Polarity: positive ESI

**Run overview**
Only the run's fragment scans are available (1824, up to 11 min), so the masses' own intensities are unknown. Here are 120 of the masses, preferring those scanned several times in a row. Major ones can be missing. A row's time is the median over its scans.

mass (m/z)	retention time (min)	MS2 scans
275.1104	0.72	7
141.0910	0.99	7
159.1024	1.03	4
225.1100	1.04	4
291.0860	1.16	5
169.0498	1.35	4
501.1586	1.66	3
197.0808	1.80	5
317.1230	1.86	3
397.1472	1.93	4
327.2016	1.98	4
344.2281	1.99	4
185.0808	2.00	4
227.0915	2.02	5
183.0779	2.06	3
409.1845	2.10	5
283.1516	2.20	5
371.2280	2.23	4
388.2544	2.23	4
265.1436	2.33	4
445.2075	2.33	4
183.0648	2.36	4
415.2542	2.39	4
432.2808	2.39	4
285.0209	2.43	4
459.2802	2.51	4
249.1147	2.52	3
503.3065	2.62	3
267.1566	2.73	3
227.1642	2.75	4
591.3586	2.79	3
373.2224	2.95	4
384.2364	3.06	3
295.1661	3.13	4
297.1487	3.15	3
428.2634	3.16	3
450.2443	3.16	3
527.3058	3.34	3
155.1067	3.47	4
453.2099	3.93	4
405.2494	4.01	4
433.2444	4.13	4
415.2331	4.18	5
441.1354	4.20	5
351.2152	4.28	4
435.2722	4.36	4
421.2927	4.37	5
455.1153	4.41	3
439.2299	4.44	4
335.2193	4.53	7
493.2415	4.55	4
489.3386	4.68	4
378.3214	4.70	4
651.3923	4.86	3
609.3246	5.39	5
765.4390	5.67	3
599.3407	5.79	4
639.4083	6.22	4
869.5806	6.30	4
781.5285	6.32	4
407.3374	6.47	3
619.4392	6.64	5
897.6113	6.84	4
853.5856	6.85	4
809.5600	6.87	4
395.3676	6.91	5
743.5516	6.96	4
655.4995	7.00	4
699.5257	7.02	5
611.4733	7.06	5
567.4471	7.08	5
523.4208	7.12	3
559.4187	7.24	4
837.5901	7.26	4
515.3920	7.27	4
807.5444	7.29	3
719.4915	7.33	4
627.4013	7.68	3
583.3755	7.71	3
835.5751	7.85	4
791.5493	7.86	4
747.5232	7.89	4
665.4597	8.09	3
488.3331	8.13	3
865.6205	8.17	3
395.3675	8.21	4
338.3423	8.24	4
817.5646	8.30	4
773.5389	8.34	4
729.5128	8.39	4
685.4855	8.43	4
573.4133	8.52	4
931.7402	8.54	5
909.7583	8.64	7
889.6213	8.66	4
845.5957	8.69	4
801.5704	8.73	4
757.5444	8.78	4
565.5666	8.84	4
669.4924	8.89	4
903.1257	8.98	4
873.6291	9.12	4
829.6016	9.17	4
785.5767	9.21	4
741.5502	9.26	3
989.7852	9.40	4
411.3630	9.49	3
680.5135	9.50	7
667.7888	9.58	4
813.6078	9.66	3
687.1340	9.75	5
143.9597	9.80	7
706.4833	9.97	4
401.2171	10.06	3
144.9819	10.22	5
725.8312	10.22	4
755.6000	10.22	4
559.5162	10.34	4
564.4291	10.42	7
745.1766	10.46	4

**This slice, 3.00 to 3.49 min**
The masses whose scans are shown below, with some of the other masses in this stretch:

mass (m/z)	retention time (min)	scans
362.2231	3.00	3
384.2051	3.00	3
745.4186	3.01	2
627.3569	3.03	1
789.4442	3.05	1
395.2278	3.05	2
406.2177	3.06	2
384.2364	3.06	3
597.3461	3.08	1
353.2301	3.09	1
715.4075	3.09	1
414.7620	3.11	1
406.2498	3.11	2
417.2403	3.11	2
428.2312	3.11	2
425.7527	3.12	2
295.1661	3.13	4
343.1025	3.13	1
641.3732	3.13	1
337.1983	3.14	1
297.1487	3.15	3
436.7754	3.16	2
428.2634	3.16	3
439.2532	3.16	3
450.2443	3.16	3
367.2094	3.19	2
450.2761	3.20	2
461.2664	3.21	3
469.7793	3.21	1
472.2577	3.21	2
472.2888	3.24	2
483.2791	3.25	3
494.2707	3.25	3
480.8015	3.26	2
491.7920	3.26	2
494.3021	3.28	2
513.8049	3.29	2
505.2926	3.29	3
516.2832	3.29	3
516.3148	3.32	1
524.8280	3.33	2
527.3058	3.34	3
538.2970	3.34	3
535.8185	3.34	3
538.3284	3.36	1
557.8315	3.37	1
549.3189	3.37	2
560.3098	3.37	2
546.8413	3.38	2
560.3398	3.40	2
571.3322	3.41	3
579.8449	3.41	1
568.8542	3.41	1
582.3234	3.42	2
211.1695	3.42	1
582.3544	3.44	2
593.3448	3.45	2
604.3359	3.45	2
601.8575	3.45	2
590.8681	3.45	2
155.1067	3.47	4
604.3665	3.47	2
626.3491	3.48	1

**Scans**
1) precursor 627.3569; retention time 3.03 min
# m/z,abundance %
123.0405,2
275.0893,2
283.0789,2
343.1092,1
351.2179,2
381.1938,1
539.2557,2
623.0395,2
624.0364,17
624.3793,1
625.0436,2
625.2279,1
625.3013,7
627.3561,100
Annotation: Tentative composition C27H56NaO14+. This ion alone may not settle the call.

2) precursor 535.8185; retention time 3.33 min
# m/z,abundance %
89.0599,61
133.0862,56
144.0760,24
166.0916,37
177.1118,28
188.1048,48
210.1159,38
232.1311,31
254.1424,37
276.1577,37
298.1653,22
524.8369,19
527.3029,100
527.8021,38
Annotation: Low-mass fragments fit 133.0862 C6H13O3+, 89.0599 C4H9O2+. Often a marker: 133.0862 (polyethylene glycol unit), 89.0599 (polyethylene glycol unit); isomers are possible.

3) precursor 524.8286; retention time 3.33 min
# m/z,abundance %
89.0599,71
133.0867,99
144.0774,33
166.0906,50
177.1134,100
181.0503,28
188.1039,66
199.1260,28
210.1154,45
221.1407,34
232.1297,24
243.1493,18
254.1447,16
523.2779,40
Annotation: Low-mass fragments fit 133.0867 C6H13O3+, 89.0599 C4H9O2+. Often a marker: 133.0867 (polyethylene glycol unit), 89.0599 (polyethylene glycol unit); isomers are possible.

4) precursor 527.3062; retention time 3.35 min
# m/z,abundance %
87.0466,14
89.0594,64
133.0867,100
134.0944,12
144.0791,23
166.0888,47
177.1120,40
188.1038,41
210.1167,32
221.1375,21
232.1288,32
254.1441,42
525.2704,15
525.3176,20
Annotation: Tentative composition C24H47O12+. A better scan would help confirm this.

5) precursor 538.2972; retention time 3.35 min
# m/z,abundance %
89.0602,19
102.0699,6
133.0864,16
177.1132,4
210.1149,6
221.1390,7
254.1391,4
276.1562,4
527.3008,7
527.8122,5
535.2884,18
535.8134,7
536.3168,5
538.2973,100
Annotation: Tentative composition C26H45NNaO9+. This ion alone may not settle the call.

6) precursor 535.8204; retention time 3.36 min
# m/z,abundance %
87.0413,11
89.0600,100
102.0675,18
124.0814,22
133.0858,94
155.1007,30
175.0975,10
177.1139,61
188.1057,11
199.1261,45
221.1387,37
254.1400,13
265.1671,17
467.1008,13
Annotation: Low-mass fragments fit 89.0600 C4H9O2+. Often a marker: 89.0600 (polyethylene glycol unit); isomers are possible.

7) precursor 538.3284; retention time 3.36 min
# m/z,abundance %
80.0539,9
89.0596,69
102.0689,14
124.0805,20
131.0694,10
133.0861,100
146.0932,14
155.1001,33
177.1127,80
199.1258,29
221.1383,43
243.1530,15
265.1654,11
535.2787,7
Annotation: Low-mass fragments fit 133.0861 C6H13O3+, 89.0596 C4H9O2+. Often a marker: 133.0861 (polyethylene glycol unit), 89.0596 (polyethylene glycol unit); isomers are possible.

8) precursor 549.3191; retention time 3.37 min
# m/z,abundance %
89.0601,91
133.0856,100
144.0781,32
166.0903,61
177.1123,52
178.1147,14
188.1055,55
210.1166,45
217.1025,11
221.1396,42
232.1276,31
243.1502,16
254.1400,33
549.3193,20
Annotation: Low-mass fragments fit 89.0601 C4H9O2+. Often a marker: 89.0601 (polyethylene glycol unit); isomers are possible.

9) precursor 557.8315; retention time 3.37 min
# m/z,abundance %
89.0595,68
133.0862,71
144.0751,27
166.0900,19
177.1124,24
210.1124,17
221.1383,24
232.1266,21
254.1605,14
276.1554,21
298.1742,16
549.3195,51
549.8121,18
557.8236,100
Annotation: Low-mass fragments fit 133.0862 C6H13O3+, 89.0595 C4H9O2+. Often a marker: 133.0862 (polyethylene glycol unit), 89.0595 (polyethylene glycol unit); isomers are possible.

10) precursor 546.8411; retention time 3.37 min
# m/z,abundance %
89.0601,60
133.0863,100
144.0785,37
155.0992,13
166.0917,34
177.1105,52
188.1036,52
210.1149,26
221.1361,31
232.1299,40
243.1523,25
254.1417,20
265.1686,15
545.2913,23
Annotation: Low-mass fragments fit 133.0863 C6H13O3+, 89.0601 C4H9O2+. Often a marker: 133.0863 (polyethylene glycol unit), 89.0601 (polyethylene glycol unit); isomers are possible.

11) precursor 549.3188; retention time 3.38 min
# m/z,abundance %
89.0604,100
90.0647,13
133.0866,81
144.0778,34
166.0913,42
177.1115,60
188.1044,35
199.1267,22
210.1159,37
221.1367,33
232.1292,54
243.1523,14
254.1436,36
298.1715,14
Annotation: Low-mass fragments fit 133.0866 C6H13O3+, 89.0604 C4H9O2+. Often a marker: 133.0866 (polyethylene glycol unit), 89.0604 (polyethylene glycol unit); isomers are possible.

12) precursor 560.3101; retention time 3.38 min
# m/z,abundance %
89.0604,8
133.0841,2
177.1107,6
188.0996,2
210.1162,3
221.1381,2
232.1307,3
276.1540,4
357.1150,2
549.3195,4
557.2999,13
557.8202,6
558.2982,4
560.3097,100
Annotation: Low-mass fragments fit 89.0604 C4H9O2+. Often a marker: 89.0604 (polyethylene glycol unit); isomers are possible.

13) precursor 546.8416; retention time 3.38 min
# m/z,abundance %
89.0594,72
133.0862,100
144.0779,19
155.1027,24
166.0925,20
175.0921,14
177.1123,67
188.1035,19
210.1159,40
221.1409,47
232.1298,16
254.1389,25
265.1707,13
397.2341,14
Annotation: Low-mass fragments fit 133.0862 C6H13O3+, 89.0594 C4H9O2+. Often a marker: 133.0862 (polyethylene glycol unit), 89.0594 (polyethylene glycol unit); isomers are possible.

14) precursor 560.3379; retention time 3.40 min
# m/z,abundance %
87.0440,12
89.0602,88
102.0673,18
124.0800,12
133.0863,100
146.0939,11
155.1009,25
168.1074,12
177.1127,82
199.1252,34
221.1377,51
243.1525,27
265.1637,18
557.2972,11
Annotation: Low-mass fragments fit 133.0863 C6H13O3+, 89.0602 C4H9O2+, 87.0440 C4H7O2+. Often a marker: 133.0863 (polyethylene glycol unit), 89.0602 (polyethylene glycol unit); isomers are possible.

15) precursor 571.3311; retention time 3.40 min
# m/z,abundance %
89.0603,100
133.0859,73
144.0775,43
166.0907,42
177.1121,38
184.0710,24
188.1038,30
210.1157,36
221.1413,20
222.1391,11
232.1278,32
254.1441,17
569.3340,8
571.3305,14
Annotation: Low-mass fragments fit 133.0859 C6H13O3+, 89.0603 C4H9O2+. Often a marker: 133.0859 (polyethylene glycol unit), 89.0603 (polyethylene glycol unit); isomers are possible.

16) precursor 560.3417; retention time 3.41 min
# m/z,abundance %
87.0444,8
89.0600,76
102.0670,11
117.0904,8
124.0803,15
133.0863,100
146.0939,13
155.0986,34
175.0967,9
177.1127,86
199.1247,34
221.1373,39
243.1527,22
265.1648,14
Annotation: Tentative composition C28H50NO10+. A better scan would help confirm this.

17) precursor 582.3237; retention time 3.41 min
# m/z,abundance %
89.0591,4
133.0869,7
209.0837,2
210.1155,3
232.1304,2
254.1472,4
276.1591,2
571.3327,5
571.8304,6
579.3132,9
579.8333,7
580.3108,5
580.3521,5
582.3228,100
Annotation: Tentative composition C28H49NNaO10+. This ion alone may not settle the call.

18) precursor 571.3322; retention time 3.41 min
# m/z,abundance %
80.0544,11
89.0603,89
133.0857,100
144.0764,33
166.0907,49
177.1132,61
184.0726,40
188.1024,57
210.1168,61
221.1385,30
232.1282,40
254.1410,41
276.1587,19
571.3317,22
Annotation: Low-mass fragments fit 144.0764 C5H10N3O2+, 89.0603 C4H9O2+. Often a marker: 89.0603 (polyethylene glycol unit); isomers are possible.

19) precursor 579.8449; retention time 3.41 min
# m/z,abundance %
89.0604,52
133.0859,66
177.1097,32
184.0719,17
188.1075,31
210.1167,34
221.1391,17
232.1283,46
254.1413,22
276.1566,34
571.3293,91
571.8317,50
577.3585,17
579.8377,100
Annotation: Low-mass fragments fit 133.0859 C6H13O3+, 89.0604 C4H9O2+. Often a marker: 133.0859 (polyethylene glycol unit), 89.0604 (polyethylene glycol unit); isomers are possible.

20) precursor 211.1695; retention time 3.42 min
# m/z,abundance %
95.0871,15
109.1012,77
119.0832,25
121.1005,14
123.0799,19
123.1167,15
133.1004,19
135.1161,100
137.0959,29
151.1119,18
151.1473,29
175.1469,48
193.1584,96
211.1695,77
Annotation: Neutral losses: H2O to 193.1584. Ion C13H23O2+, likely [M+H]+ of C13H22O2; structure open.

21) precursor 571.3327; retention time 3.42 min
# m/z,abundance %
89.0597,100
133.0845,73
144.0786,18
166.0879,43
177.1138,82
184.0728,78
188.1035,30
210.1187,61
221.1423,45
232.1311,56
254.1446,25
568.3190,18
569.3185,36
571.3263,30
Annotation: Low-mass fragments fit 89.0597 C4H9O2+. Often a marker: 89.0597 (polyethylene glycol unit); isomers are possible.

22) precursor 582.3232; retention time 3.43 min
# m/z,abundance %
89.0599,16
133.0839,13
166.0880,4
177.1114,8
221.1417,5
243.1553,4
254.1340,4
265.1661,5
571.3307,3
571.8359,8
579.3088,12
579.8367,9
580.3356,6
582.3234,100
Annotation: Tentative composition C28H49NNaO10+. This ion alone may not settle the call.

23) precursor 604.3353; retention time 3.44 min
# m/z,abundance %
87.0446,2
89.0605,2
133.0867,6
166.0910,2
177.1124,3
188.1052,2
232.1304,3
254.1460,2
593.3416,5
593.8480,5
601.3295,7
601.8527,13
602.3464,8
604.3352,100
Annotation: Low-mass fragments fit 133.0867 C6H13O3+, 89.0605 C4H9O2+, 87.0446 C4H7O2+. Often a marker: 133.0867 (polyethylene glycol unit), 89.0605 (polyethylene glycol unit); isomers are possible.

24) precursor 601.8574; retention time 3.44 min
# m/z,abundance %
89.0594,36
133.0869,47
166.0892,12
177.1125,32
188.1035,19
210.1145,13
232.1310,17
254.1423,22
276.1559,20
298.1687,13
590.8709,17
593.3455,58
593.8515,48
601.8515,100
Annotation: Low-mass fragments fit 89.0594 C4H9O2+. Often a marker: 89.0594 (polyethylene glycol unit); isomers are possible.

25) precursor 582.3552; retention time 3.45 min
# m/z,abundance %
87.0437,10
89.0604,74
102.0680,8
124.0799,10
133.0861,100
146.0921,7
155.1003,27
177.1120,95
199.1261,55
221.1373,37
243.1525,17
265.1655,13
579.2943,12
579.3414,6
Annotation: Low-mass fragments fit 146.0921 C5H12N3O2+, 133.0861 C6H13O3+, 89.0604 C4H9O2+, 87.0437 C4H7O2+. Often a marker: 133.0861 (polyethylene glycol unit), 89.0604 (polyethylene glycol unit); isomers are possible.

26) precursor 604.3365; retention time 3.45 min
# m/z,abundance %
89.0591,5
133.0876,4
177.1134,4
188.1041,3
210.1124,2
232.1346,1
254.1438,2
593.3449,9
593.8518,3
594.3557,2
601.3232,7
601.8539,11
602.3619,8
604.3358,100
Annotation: Low-mass fragments fit 89.0591 C4H9O2+. Often a marker: 89.0591 (polyethylene glycol unit); isomers are possible.

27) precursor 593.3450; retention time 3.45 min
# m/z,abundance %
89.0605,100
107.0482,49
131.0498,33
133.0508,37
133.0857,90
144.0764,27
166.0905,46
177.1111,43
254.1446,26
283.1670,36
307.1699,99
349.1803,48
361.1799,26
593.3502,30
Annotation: Low-mass fragments fit 144.0764 C5H10N3O2+.

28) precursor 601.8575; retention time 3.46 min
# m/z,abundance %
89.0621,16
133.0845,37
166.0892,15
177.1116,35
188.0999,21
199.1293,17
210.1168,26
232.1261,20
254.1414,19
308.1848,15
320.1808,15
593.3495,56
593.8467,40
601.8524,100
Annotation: Not annotated.

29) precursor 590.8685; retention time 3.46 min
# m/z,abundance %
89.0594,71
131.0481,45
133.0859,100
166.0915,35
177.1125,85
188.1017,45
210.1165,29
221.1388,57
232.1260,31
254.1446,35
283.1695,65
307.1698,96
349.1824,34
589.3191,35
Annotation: Low-mass fragments fit 133.0859 C6H13O3+, 89.0594 C4H9O2+. Often a marker: 133.0859 (polyethylene glycol unit), 89.0594 (polyethylene glycol unit); isomers are possible.

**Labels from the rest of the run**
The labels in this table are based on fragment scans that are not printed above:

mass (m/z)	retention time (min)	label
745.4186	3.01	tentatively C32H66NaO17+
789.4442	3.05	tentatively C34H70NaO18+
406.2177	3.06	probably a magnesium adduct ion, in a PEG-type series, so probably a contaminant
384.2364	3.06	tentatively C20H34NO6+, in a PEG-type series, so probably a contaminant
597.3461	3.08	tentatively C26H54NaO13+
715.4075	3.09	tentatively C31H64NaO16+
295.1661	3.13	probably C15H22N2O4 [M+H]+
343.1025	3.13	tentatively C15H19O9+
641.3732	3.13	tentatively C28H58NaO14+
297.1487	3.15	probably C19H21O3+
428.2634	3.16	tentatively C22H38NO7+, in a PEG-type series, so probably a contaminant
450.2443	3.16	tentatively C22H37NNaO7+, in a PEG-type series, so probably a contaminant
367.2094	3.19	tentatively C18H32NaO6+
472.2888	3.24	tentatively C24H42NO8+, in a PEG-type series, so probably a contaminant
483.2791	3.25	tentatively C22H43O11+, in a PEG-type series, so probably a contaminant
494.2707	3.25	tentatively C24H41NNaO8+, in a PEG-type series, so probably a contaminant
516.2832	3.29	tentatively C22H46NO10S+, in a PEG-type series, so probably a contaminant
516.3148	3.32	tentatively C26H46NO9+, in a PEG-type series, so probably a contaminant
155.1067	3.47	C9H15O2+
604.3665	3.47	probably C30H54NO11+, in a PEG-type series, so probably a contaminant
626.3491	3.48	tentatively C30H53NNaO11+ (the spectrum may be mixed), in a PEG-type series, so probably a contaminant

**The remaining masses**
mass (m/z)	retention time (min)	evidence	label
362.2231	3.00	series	likely a PEG-type polymer or detergent, in a series 44.026 Da apart in neutral mass
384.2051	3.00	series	likely a PEG-type polymer or detergent, in a series 44.026 Da apart in neutral mass
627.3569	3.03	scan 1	tentatively C27H56NaO14+
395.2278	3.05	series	likely a PEG-type polymer or detergent, in a series 44.026 Da apart in neutral mass
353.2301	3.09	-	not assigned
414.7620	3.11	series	likely a PEG-type polymer or detergent, in a series 44.026 Da apart in neutral mass
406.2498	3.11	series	likely a PEG-type polymer or detergent, in a series 44.026 Da apart in neutral mass
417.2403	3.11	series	likely a PEG-type polymer or detergent, in a series 44.026 Da apart in neutral mass
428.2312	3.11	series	likely a PEG-type polymer or detergent, in a series 44.026 Da apart in neutral mass
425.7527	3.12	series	likely a PEG-type polymer or detergent, in a series 44.026 Da apart in neutral mass
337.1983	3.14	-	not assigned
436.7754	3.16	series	likely a PEG-type polymer or detergent, in a series 44.026 Da apart in neutral mass
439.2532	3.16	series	likely a PEG-type polymer or detergent, in a series 44.026 Da apart in neutral mass
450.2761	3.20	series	likely a PEG-type polymer or detergent, in a series 44.026 Da apart in neutral mass
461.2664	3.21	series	likely a PEG-type polymer or detergent, in a series 44.026 Da apart in neutral mass
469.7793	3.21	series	likely a PEG-type polymer or detergent, in a series 44.026 Da apart in neutral mass
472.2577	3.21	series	likely a PEG-type polymer or detergent, in a series 44.026 Da apart in neutral mass
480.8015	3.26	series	likely a PEG-type polymer or detergent, in a series 44.026 Da apart in neutral mass
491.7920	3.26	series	likely a PEG-type polymer or detergent, in a series 44.026 Da apart in neutral mass
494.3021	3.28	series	likely a PEG-type polymer or detergent, in a series 44.026 Da apart in neutral mass
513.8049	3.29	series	likely a PEG-type polymer or detergent, in a series 44.026 Da apart in neutral mass
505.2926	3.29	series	likely a PEG-type polymer or detergent, in a series 44.026 Da apart in neutral mass
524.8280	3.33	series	likely a PEG-type polymer or detergent, in a series 44.026 Da apart in neutral mass
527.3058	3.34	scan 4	tentatively C24H47O12+, in a PEG-type series, so probably a contaminant
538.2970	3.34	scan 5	tentatively C26H45NNaO9+, in a PEG-type series, so probably a contaminant
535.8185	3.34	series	likely a PEG-type polymer or detergent, in a series 44.026 Da apart in neutral mass
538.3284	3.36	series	likely a PEG-type polymer or detergent, in a series 44.026 Da apart in neutral mass
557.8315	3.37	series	likely a PEG-type polymer or detergent, in a series 44.026 Da apart in neutral mass
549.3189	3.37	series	likely a PEG-type polymer or detergent, in a series 44.026 Da apart in neutral mass
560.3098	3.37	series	likely a PEG-type polymer or detergent, in a series 44.026 Da apart in neutral mass
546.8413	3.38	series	likely a PEG-type polymer or detergent, in a series 44.026 Da apart in neutral mass
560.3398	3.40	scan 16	tentatively C28H50NO10+, in a PEG-type series, so probably a contaminant
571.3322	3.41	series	likely a PEG-type polymer or detergent, in a series 44.026 Da apart in neutral mass
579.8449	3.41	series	likely a PEG-type polymer or detergent, in a series 44.026 Da apart in neutral mass
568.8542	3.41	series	likely a PEG-type polymer or detergent, in a series 44.026 Da apart in neutral mass
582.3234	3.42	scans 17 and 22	tentatively C28H49NNaO10+, in a PEG-type series, so probably a contaminant
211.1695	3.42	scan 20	probably C13H22O2 [M+H]+
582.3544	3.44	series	likely a PEG-type polymer or detergent, in a series 44.026 Da apart in neutral mass
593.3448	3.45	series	likely a PEG-type polymer or detergent, in a series 44.026 Da apart in neutral mass
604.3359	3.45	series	likely a PEG-type polymer or detergent, in a series 44.026 Da apart in neutral mass
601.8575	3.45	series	likely a PEG-type polymer or detergent, in a series 44.026 Da apart in neutral mass
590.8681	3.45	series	likely a PEG-type polymer or detergent, in a series 44.026 Da apart in neutral mass